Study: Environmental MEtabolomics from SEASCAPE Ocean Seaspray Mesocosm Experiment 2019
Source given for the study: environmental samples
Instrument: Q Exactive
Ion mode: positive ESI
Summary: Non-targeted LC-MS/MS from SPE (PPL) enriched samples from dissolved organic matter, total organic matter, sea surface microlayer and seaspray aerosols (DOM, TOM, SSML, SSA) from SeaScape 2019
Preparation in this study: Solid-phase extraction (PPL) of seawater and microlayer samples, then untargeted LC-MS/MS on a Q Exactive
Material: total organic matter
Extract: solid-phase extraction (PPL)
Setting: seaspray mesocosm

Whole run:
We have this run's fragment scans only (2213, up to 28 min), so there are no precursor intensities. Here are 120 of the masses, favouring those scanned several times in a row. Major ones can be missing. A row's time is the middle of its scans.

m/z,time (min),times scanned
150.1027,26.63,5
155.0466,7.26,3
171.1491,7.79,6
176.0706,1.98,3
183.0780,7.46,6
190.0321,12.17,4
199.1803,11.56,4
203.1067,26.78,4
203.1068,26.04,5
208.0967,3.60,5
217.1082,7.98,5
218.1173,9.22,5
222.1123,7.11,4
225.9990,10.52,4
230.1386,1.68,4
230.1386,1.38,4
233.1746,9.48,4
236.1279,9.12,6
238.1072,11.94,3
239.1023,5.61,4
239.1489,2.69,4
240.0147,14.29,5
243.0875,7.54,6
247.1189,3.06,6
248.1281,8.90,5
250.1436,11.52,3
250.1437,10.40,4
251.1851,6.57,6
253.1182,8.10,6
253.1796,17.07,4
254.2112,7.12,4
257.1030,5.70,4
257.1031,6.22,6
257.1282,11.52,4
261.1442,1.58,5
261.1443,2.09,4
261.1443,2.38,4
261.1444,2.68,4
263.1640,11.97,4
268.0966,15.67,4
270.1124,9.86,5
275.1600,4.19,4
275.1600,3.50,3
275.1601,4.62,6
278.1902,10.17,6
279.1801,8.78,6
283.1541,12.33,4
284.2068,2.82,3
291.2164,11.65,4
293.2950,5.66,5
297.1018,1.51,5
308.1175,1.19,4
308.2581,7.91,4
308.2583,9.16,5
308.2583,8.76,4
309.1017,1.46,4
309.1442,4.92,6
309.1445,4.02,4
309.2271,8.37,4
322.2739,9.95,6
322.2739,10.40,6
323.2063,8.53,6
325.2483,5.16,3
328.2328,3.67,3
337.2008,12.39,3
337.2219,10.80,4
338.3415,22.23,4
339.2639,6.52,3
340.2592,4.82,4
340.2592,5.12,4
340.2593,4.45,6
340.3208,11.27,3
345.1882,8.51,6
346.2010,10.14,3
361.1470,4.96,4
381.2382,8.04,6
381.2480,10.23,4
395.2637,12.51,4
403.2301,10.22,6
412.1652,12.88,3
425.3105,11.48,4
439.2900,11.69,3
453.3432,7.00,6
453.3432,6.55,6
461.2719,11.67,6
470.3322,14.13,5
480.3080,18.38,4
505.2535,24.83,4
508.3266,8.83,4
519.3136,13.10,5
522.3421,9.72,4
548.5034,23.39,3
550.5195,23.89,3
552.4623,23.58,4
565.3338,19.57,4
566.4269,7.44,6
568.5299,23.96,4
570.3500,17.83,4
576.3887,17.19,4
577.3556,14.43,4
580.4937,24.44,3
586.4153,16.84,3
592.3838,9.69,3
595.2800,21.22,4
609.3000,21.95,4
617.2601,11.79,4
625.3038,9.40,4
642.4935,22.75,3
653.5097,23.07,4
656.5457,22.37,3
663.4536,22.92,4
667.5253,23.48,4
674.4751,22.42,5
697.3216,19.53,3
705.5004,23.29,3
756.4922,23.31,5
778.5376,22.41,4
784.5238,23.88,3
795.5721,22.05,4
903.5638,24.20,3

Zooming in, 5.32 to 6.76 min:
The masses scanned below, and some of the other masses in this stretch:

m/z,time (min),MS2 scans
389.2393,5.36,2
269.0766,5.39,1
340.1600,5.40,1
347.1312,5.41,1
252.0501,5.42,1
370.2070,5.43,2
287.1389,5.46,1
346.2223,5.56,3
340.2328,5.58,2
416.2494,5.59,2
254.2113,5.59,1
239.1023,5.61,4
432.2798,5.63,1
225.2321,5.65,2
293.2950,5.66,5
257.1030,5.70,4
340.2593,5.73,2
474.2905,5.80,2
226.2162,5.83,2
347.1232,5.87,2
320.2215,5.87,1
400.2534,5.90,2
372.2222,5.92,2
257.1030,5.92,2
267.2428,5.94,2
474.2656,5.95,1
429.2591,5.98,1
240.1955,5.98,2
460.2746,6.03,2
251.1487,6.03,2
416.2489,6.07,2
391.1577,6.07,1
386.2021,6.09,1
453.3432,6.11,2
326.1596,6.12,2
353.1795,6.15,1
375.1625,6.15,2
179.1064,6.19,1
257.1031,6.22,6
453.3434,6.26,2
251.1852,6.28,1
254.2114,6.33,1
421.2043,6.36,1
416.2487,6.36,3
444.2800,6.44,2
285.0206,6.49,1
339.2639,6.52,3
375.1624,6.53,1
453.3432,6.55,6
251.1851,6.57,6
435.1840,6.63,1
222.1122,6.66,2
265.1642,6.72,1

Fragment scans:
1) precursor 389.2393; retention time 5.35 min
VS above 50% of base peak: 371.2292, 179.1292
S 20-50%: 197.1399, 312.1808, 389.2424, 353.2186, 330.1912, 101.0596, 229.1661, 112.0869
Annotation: C17H33N4O6+; most likely C17H32N4O6 as [M+H]+. No structure assigned.
Annotated peaks:
389.2424: C17H33N4O6+ (precursor)
371.2292: C17H31N4O5+ (loss of H2O)
353.2186: C17H29N4O4+ (loss of 2 H2O)
330.1912: C16H28NO6+ (loss of CH5N3)
312.1808: C16H26NO5+ (loss of CH7N3O)
229.1661: C10H21N4O2+
197.1399: C9H17N4O+
179.1292: C9H15N4+
112.0869: C5H10N3+
101.0596: C5H9O2+

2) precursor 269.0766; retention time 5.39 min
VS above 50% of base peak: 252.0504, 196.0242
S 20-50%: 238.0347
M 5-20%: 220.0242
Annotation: Tentative composition C11H13N2O6+.
Annotated peaks:
252.0504: C11H10NO6+ (loss of NH3)
238.0347: C10H8NO6+ (loss of CH5N)
220.0242: C10H6NO5+
196.0242: C8H6NO5+ (loss of C3H7NO)

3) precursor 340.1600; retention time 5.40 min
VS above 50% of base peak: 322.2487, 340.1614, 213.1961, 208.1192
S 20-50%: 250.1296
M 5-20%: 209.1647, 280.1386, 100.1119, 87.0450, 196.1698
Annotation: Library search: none. No formula scored well. Neutral losses: C2H4O2 to 280.1386. Low-mass fragments fit 100.1119 C6H14N+.

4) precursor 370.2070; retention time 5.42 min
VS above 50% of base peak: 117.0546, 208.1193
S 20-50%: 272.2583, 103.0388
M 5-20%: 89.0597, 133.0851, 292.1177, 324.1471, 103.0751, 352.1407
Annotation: C15H32NO9+; most likely C15H28O9 as [M+NH4]+. No structure assigned. Class: Carboxylic acids and derivatives. A better scan would help confirm this.
Annotated peaks:
133.0851: C6H13O3+
117.0546: C5H9O3+
103.0751: C5H11O2+
103.0388: C4H7O3+
89.0597: C4H9O2+

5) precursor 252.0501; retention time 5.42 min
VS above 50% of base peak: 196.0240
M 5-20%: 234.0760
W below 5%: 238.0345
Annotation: Tentative composition C11H10NO6+. This ion alone may not settle the call.
Annotated peaks:
238.0345: C10H8NO6+ (loss of CH2)
196.0240: C8H6NO5+ (loss of C3H4O)

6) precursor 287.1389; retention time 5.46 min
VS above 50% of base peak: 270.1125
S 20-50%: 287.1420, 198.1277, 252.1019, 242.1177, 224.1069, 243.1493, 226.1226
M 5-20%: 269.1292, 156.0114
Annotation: C16H19N2O3+; most likely C16H18N2O3 as [M+H]+. No structure assigned.
Annotated peaks:
287.1420: C16H19N2O3+ (precursor)
270.1125: C16H16NO3+ (loss of NH3)
269.1292: C16H17N2O2+ (loss of H2O)
252.1019: C16H14NO2+ (loss of H2O + NH3)
243.1493: C15H19N2O+ (loss of CO2)
242.1177: C15H16NO2+ (loss of CH3NO)
226.1226: C15H16NO+ (loss of CH3NO2)
224.1069: C15H14NO+ (loss of CH5NO2)
198.1277: C14H16N+ (loss of C2H3NO3)

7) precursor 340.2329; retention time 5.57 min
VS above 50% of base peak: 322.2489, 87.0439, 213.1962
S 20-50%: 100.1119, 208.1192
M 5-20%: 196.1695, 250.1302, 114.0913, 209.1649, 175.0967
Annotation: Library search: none. No formula scored well. Low-mass fragments fit 114.0913 C6H12NO+, 100.1119 C6H14N+, 87.0439 C4H7O2+.

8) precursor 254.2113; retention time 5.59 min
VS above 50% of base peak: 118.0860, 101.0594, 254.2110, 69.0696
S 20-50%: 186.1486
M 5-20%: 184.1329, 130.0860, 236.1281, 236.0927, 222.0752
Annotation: Ion formula C15H28NO2+; adduct and structure open.
Annotated peaks:
254.2110: C15H28NO2+ (precursor)
186.1486: C10H20NO2+ (loss of C5H8)
184.1329: C10H18NO2+ (loss of C5H10)
130.0860: C6H12NO2+
118.0860: C5H12NO2+
101.0594: C5H9O2+
69.0696: C5H9+

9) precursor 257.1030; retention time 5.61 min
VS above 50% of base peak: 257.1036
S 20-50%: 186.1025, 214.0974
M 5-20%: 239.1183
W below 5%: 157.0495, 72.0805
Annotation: [M+H]+ of C13H12N4O2, probably Lumiflavin, Cc1cc2nc3c(O)nc(=O)nc-3n(C)c2cc1C. Class: Pteridines and derivatives. A better scan would help confirm this.
Candidates for C13H12N4O2 [M+H]+, with the chance of each:
0.77 Lumiflavin, Cc1cc2nc3c(O)nc(=O)nc-3n(C)c2cc1C
0.23 something else
Annotated peaks:
257.1036: C13H13N4O2+ (precursor)
214.0974: C12H12N3O+ (loss of HNCO)
186.1025: C11H12N3+ (loss of C2HNO2)

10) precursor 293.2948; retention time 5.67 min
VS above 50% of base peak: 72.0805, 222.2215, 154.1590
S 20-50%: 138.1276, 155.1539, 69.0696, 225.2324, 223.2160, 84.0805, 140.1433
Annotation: Ion formula C19H37N2+; adduct and structure open.
Annotated peaks:
225.2324: C14H29N2+ (loss of C5H8)
223.2160: C14H27N2+ (loss of C5H10)
222.2215: C15H28N+ (loss of C4H9N)
155.1539: C9H19N2+
154.1590: C10H20N+
140.1433: C9H18N+
138.1276: C9H16N+
84.0805: C5H10N+
72.0805: C4H10N+
69.0696: C5H9+

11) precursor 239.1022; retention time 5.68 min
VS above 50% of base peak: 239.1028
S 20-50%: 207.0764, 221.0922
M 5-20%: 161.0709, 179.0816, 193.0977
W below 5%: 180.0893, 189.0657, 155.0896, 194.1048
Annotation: C11H15N2O4+; most likely C11H14N2O4 as [M+H]+. No structure assigned.
Candidates for C11H14N2O4 [M+H]+, with the chance of each:
0.13 3-[5-(3-methoxy-3-oxopropyl)pyrazin-2-yl]propanoic acid, COC(=O)CCc1cnc(CCC(=O)O)cn1
0.87 something else
Annotated peaks:
239.1028: C11H15N2O4+ (precursor)
221.0922: C11H13N2O3+ (loss of H2O)
207.0764: C10H11N2O3+ (loss of CH4O)
193.0977: C10H13N2O2+ (loss of CH2O2)
189.0657: C10H9N2O2+
180.0893: C9H12N2O2+•
179.0816: C9H11N2O2+ (loss of C2H4O2)
161.0709: C9H9N2O+ (loss of C2H6O3)

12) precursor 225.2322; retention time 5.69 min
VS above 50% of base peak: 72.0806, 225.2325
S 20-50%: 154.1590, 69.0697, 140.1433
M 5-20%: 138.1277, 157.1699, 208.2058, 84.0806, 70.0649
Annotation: Ion formula C14H29N2+; adduct and structure open. Class: Organonitrogen compounds.
Annotated peaks:
225.2325: C14H29N2+ (precursor)
208.2058: C14H26N+ (loss of NH3)
157.1699: C9H21N2+ (loss of C5H8)
154.1590: C10H20N+ (loss of C4H9N)
140.1433: C9H18N+ (loss of C5H11N)
138.1277: C9H16N+ (loss of C5H13N)
84.0806: C5H10N+
72.0806: C4H10N+
70.0649: C4H8N+
69.0697: C5H9+

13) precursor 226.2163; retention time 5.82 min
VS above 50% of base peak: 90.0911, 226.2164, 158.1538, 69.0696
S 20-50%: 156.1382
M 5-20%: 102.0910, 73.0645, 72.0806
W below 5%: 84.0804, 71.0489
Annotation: Ion formula C14H28NO+; adduct and structure open.
Annotated peaks:
226.2164: C14H28NO+ (precursor)
158.1538: C9H20NO+ (loss of C5H8)
156.1382: C9H18NO+ (loss of C5H10)
102.0910: C5H12NO+
90.0911: C4H12NO+
84.0804: C5H10N+
73.0645: C4H9O+
72.0806: C4H10N+
71.0489: C4H7O+
69.0696: C5H9+

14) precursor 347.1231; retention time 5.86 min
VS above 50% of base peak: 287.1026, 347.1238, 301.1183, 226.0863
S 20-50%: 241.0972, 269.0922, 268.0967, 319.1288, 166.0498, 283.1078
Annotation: C17H19N2O6+; most likely C17H18N2O6 as [M+H]+. No structure assigned.
Annotated peaks:
347.1238: C17H19N2O6+ (precursor)
319.1288: C16H19N2O5+ (loss of CO)
301.1183: C16H17N2O4+ (loss of CH2O2)
287.1026: C15H15N2O4+ (loss of C2H4O2)
283.1078: C16H15N2O3+ (loss of CH2O2 + H2O)
269.0922: C15H13N2O3+ (loss of C2H6O3)
268.0967: C16H14NO3+ (loss of CH5NO3)
241.0972: C14H13N2O2+
226.0863: C14H12NO2+
166.0498: C8H8NO3+

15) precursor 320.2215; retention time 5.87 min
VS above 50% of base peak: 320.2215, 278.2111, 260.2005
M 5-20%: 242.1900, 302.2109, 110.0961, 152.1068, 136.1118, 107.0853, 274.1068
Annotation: Ion formula C19H30NO3+; adduct and structure open.
Annotated peaks:
320.2215: C19H30NO3+ (precursor)
302.2109: C19H28NO2+ (loss of H2O)
278.2111: C17H28NO2+ (loss of C2H2O)
260.2005: C17H26NO+ (loss of C2H4O2)
242.1900: C17H24N+ (loss of C2H6O3)
152.1068: C9H14NO+
136.1118: C9H14N+
110.0961: C7H12N+
107.0853: C8H11+

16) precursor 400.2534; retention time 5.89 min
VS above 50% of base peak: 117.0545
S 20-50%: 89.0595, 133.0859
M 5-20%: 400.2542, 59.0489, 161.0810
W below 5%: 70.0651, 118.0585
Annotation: C17H38NO9+; most likely C17H34O9 as [M+NH4]+. No structure assigned. Class: Carboxylic acids and derivatives.
Candidates for C17H34O9 [M+NH4]+, with the chance of each:
0.50 CCOCCOCCOCCOCCOCCOCCOCC(=O)OC
0.14 CCOC(=O)CCOCCOCCOCCOCCOCCOCCO
0.36 something else
Annotated peaks:
400.2542: C17H38NO9+ (precursor)
161.0810: C7H13O4+
133.0859: C6H13O3+
117.0545: C5H9O3+
89.0595: C4H9O2+
59.0489: C3H7O+

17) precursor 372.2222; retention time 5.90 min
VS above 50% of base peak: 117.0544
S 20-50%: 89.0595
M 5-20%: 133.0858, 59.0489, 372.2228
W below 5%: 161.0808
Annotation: [M+NH4]+ of C15H30O9, probably COC(=O)COCCOCCOCCOCCOCCOCCO. Class: Carboxylic acids and derivatives.
Candidates for C15H30O9 [M+NH4]+, with the chance of each:
0.73 COC(=O)COCCOCCOCCOCCOCCOCCO
0.05 O=C(O)CCOCCOCCOCCOCCOCCOCCO
0.22 something else
Annotated peaks:
372.2228: C15H34NO9+ (precursor)
161.0808: C7H13O4+
133.0858: C6H13O3+ (*CCOCCOCCO)
117.0544: C5H9O3+
89.0595: C4H9O2+ (*CCOCCO)
59.0489: C3H7O+

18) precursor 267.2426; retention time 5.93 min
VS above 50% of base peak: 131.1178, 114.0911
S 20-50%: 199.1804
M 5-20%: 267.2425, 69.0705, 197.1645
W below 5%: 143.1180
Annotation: C16H31N2O+; most likely C16H30N2O as [M+H]+. No structure assigned.
Annotated peaks:
267.2425: C16H31N2O+ (precursor)
199.1804: C11H23N2O+ (loss of C5H8)
197.1645: C11H21N2O+ (loss of C5H10)
143.1180: C7H15N2O+
131.1178: C6H15N2O+
114.0911: C6H12NO+
69.0705: C5H9+

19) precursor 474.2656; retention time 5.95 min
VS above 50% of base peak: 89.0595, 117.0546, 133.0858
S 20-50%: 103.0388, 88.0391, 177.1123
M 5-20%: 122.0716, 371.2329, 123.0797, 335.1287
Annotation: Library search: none. No formula scored well. Low-mass fragments fit 133.0858 C6H13O3+, 122.0716 C6H8N3+, 117.0546 C5H9O3+, 103.0388 C4H7O3+, 89.0595 C4H9O2+, 88.0391 C3H6NO2+.

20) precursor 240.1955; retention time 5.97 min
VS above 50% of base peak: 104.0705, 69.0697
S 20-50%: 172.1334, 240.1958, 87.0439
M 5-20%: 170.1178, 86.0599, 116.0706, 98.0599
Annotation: Ion formula C14H26NO2+; adduct and structure open.
Annotated peaks:
240.1958: C14H26NO2+ (precursor)
172.1334: C9H18NO2+ (loss of C5H8)
170.1178: C9H16NO2+ (loss of C5H10)
116.0706: C5H10NO2+
104.0705: C4H10NO2+
98.0599: C5H8NO+
87.0439: C4H7O2+
86.0599: C4H8NO+
69.0697: C5H9+

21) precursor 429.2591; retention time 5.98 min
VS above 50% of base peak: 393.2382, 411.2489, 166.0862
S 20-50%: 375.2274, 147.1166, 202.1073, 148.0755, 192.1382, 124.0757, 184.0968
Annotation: C21H37N2O7+; most likely C21H36N2O7 as [M+H]+. No structure assigned.
Annotated peaks:
411.2489: C21H35N2O6+ (loss of H2O)
393.2382: C21H33N2O5+ (loss of 2 H2O)
375.2274: C21H31N2O4+ (loss of 3 H2O)
202.1073: C9H16NO4+
192.1382: C12H18NO+
184.0968: C9H14NO3+
166.0862: C9H12NO2+
148.0755: C9H10NO+
147.1166: C11H15+
124.0757: C7H10NO+

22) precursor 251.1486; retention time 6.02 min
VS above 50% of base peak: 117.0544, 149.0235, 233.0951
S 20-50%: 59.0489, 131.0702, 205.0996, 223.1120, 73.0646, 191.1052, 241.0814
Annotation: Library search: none. No formula scored well. Low-mass fragments fit 131.0702 C6H11O3+, 117.0544 C5H9O3+, 73.0646 C4H9O+, 59.0489 C3H7O+.

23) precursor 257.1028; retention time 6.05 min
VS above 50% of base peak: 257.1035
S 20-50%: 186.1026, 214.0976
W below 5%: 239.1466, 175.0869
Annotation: [M+H]+ of C13H12N4O2, probably Lumiflavin, Cc1cc2nc3c(O)nc(=O)nc-3n(C)c2cc1C. Class: Pteridines and derivatives.
Candidates for C13H12N4O2 [M+H]+, with the chance of each:
0.80 Lumiflavin, Cc1cc2nc3c(O)nc(=O)nc-3n(C)c2cc1C
0.20 something else
Annotated peaks:
257.1035: C13H13N4O2+ (precursor)
214.0976: C12H12N3O+ (loss of HNCO)
186.1026: C11H12N3+ (loss of C2HNO2)
175.0869: C10H11N2O+ (loss of C3H2N2O)

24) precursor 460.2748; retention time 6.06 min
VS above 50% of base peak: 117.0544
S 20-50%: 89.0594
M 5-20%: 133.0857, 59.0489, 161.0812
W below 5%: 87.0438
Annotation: [M+NH4]+ of C19H38O11, probably COC(=O)COCCOCCOCCOCCOCCOCCOCCOCCO. Class: Carboxylic acids and derivatives.
Candidates for C19H38O11 [M+NH4]+, with the chance of each:
0.73 COC(=O)COCCOCCOCCOCCOCCOCCOCCOCCO
0.05 O=C(O)CCOCCOCCOCCOCCOCCOCCOCCOCCO
0.22 something else
Annotated peaks:
161.0812: C7H13O4+
133.0857: C6H13O3+ (*CCOCCOCCO)
117.0544: C5H9O3+
89.0594: C4H9O2+ (*CCOCCO)
87.0438: C4H7O2+
59.0489: C3H7O+

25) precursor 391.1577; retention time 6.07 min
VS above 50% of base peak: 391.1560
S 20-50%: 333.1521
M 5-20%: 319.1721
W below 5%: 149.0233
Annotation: C15H28NaO10+; most likely C15H28O10 as [M+Na]+. No structure assigned. A better scan would help confirm this.
Candidates for C15H28O10 [M+Na]+, with the chance of each:
0.39 COC(=O)COCCOCCOCCOCCOCCOCC(=O)O
0.61 something else
Annotated peaks:
391.1560: C15H28NaO10+ (precursor)
333.1521: C13H26NaO8+ (loss of C2H2O2)
319.1721: C13H28NaO7+ (loss of C2O3)
149.0233: C8H5O3+

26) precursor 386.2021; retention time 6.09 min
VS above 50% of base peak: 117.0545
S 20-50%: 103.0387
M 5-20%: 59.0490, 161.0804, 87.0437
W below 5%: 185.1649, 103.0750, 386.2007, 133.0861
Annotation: Comes out with scan 25, and the two masses fit one molecule, C15H28O10, as [M+Na]+ there and [M+NH4]+ here. So this ion is probably C15H32NO10+.
Candidates for C15H28O10 [M+NH4]+, with the chance of each:
0.26 COC(=O)COCCOCCOCCOCCOCCOCC(=O)O
0.74 something else
Annotated peaks:
386.2007: C15H32NO10+ (precursor)
161.0804: C7H13O4+
133.0861: C6H13O3+
117.0545: C5H9O3+
103.0750: C5H11O2+
103.0387: C4H7O3+
87.0437: C4H7O2+
59.0490: C3H7O+

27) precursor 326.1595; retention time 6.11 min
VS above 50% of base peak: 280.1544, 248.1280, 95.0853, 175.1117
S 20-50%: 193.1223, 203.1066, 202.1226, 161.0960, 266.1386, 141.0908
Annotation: Level 3: related to the [M+H]+ ion of 3-Pyrrolidineacetic acid, 2-carboxy-4-[(1Z,3E,5R)-5-carboxy-1-methyl-1,3-hexadien-1-yl]-, (2S,3S,4S)-, CC(=CC=CC(C)C(=O)O)C1CNC(C(=O)O)C1CC(=O)O, with +CH2 (+14.0157 Da). (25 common, 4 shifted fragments) Formula C16H23NO6, [M+H]+. The formula is firmer than the structure.
Annotated peaks:
280.1544: C15H22NO4+ (loss of CH2O2)
266.1386: C14H20NO4+ (loss of C2H4O2)
248.1280: C14H18NO3+ (loss of C2H6O3)
203.1066: C13H15O2+
202.1226: C13H16NO+
193.1223: C12H17O2+
175.1117: C12H15O+
161.0960: C11H13O+
141.0908: C8H13O2+
95.0853: C7H11+

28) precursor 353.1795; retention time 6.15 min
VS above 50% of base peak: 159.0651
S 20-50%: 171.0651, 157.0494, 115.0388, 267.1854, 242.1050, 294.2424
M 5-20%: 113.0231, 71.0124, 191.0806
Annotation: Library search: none. No formula scored well. Low-mass fragments fit 171.0651 C8H11O4+, 159.0651 C7H11O4+, 157.0494 C7H9O4+, 115.0388 C5H7O3+, 113.0231 C5H5O3+, 71.0124 C3H3O2+.

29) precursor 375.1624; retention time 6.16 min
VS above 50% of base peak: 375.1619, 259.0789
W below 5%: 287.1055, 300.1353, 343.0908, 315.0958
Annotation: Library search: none. Ranked ion formulas (unconfirmed): C21H27O4S+, score 0.10.

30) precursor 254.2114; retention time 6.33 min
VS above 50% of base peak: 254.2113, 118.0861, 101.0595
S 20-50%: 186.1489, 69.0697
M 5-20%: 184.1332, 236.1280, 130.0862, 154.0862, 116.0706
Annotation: Ion formula C15H28NO2+; adduct and structure open.
Annotated peaks:
254.2113: C15H28NO2+ (precursor)
186.1489: C10H20NO2+ (loss of C5H8)
184.1332: C10H18NO2+ (loss of C5H10)
154.0862: C8H12NO2+
130.0862: C6H12NO2+
118.0861: C5H12NO2+
116.0706: C5H10NO2+
101.0595: C5H9O2+
69.0697: C5H9+

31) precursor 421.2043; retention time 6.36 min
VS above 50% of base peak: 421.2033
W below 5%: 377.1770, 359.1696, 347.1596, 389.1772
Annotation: [M+Na]+ of C17H34O10; best candidate, uncertain: COC(=O)COCCOCCOCCOCCOCCOCCOCCO. Class: Carboxylic acids and derivatives. This ion alone may not settle the call.
Annotated peaks:
421.2033: C17H34NaO10+ (precursor)
389.1772: C16H30NaO9+ (loss of CH4O)
377.1770: C15H30NaO9+ (loss of C2H4O)

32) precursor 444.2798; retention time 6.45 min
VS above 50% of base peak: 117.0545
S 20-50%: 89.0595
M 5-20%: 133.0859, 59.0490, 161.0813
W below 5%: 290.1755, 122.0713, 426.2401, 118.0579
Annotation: C19H42NO10+; most likely C19H38O10 as [M+NH4]+. No structure assigned. Class: Carboxylic acids and derivatives.
Annotated peaks:
161.0813: C7H13O4+
133.0859: C6H13O3+
117.0545: C5H9O3+
89.0595: C4H9O2+
59.0490: C3H7O+

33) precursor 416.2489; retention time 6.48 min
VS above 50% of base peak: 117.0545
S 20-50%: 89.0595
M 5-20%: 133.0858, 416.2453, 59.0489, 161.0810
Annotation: Comes out with scan 31, and the two masses fit one molecule, C17H34O10, as [M+Na]+ there and [M+NH4]+ here. [M+NH4]+ of C17H34O10, probably COC(=O)COCCOCCOCCOCCOCCOCCOCCO. Class: Carboxylic acids and derivatives.
Candidates for C17H34O10 [M+NH4]+, with the chance of each:
0.70 COC(=O)COCCOCCOCCOCCOCCOCCOCCO
0.04 O=C(O)CCOCCOCCOCCOCCOCCOCCOCCO
0.26 something else
Annotated peaks:
416.2453: C17H38NO10+ (precursor)
161.0810: C7H13O4+
133.0858: C6H13O3+ (*CCOCCOCCO)
117.0545: C5H9O3+
89.0595: C4H9O2+ (*CCOCCO)
59.0489: C3H7O+

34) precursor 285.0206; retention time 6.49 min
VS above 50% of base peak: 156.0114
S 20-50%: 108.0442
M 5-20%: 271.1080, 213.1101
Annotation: [M+H]+ of C10H9ClN4O2S, probably Sulfachloropyridazine, Nc1ccc(S(=O)(=O)Nc2ccc(Cl)nn2)cc1. Class: Benzene and substituted derivatives.
Candidates for C10H9ClN4O2S [M+H]+, with the chance of each:
0.90 Sulfachloropyridazine, Nc1ccc(S(=O)(=O)Nc2ccc(Cl)nn2)cc1
0.04 Sulfaclozine, Nc1ccc(S(=O)(=O)Nc2cncc(Cl)n2)cc1
0.06 something else
Annotated peaks:
156.0114: C6H6NO2S+ (*S(=O)(=O)c1ccc(N)cc1)
108.0442: C6H6NO+

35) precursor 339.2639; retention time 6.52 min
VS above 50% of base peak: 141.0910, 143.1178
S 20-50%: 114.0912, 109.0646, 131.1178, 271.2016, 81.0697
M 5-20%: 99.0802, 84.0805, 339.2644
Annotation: C19H35N2O3+; most likely C19H34N2O3 as [M+H]+. No structure assigned.
Annotated peaks:
339.2644: C19H35N2O3+ (precursor)
271.2016: C14H27N2O3+ (loss of C5H8)
143.1178: C7H15N2O+
141.0910: C8H13O2+
131.1178: C6H15N2O+
114.0912: C6H12NO+
109.0646: C7H9O+
99.0802: C6H11O+
84.0805: C5H10N+
81.0697: C6H9+

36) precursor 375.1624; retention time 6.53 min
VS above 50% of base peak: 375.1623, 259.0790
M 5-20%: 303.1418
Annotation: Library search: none. Ranked ion formulas (unconfirmed): C21H27O4S+, score 0.32; C15H28NaO9+, score 0.17.

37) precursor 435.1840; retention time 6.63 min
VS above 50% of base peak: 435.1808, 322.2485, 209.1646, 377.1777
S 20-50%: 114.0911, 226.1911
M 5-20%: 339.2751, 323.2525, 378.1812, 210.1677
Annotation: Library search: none. No formula scored well. Low-mass fragments fit 114.0911 C6H12NO+.

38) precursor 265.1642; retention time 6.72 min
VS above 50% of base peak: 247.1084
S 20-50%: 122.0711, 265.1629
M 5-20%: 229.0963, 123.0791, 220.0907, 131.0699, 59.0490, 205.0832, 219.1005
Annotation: Tentative composition C12H25O6+. A better scan would help confirm this.

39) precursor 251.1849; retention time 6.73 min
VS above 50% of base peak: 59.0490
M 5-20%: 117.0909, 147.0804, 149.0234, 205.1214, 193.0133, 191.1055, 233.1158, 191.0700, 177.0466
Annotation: [M+H]+ of C12H26O5; best candidate, uncertain: Tetrapropylene glycol, CC(O)COC(C)COC(C)COC(C)CO. Class: Organooxygen compounds.
Candidates for C12H26O5 [M+H]+, with the chance of each:
0.68 Tetrapropylene glycol, CC(O)COC(C)COC(C)COC(C)CO
0.32 something else
Annotated peaks:
117.0909: C6H13O2+
59.0490: C3H7O+

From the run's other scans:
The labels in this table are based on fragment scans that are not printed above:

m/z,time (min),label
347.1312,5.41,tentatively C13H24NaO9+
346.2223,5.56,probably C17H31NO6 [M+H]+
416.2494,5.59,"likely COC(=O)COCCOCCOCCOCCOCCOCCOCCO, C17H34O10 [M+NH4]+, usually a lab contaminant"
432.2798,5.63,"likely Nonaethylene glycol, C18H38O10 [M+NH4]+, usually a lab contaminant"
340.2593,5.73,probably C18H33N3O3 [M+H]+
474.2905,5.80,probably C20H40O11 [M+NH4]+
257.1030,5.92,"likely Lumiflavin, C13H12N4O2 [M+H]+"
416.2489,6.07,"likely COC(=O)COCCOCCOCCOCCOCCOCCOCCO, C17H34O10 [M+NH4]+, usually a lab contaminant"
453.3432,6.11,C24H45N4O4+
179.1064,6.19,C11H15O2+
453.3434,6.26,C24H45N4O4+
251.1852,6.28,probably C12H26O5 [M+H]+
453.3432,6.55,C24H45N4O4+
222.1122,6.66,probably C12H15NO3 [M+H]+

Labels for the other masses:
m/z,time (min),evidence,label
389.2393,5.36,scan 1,probably C17H32N4O6 [M+H]+
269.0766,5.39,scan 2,tentatively C11H13N2O6+
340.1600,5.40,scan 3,no label
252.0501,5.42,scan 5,tentatively C11H10NO6+
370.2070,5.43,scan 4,probably C15H28O9 [M+NH4]+
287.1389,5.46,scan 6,probably C16H18N2O3 [M+H]+
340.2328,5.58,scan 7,no label
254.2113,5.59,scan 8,C15H28NO2+
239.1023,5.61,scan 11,probably C11H14N2O4 [M+H]+
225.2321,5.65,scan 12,C14H29N2+
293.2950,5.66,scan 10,C19H37N2+
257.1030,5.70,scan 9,"likely Lumiflavin, C13H12N4O2 [M+H]+"
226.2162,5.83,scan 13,C14H28NO+
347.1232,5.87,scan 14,probably C17H18N2O6 [M+H]+
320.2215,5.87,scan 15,C19H30NO3+
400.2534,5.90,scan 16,"probably C17H34O9 [M+NH4]+, in a PEG-type series, so probably a contaminant"
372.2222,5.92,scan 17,"likely COC(=O)COCCOCCOCCOCCOCCOCCO, C15H30O9 [M+NH4]+, usually a lab contaminant"
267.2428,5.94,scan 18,probably C16H30N2O [M+H]+
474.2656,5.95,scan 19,no label
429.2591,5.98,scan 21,probably C21H36N2O7 [M+H]+
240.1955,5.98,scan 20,C14H26NO2+
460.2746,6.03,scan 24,"likely COC(=O)COCCOCCOCCOCCOCCOCCOCCOCCO, C19H38O11 [M+NH4]+, usually a lab contaminant"
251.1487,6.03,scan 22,no label
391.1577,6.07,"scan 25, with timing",probably [M+Na]+ of the molecule that gives 386.2021 (C15H28O10)
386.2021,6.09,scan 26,probably C15H28O10 [M+NH4]+
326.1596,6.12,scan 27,probably C16H23NO6 [M+H]+
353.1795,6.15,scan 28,no label
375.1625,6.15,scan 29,no label
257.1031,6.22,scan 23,"likely Lumiflavin, C13H12N4O2 [M+H]+"
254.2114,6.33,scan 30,C15H28NO2+
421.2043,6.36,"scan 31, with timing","probably [M+Na]+ of the molecule that gives 416.2487 (likely COC(=O)COCCOCCOCCOCCOCCOCCOCCO), usually a lab contaminant"
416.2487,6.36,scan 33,"likely COC(=O)COCCOCCOCCOCCOCCOCCOCCO, C17H34O10 [M+NH4]+, usually a lab contaminant"
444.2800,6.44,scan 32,"probably C19H38O10 [M+NH4]+, in a PEG-type series, so probably a contaminant"
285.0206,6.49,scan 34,"likely Sulfachloropyridazine, C10H9ClN4O2S [M+H]+, often an added standard"
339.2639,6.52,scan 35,probably C19H34N2O3 [M+H]+
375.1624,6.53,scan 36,no label
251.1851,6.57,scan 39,"tentatively Tetrapropylene glycol, C12H26O5 [M+H]+, usually a lab contaminant"
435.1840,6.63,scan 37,no label
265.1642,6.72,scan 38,tentatively C12H25O6+

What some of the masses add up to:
- At 6.09 min, 2 masses probably come from one molecule, C15H28O10: 386.2021 [M+NH4]+ and 391.1577 [M+Na]+.
- At 6.36 min, 2 masses probably come from one molecule, likely COC(=O)COCCOCCOCCOCCOCCOCCOCCO (C17H34O10), usually a lab contaminant: 416.2487 [M+NH4]+ and 421.2043 [M+Na]+.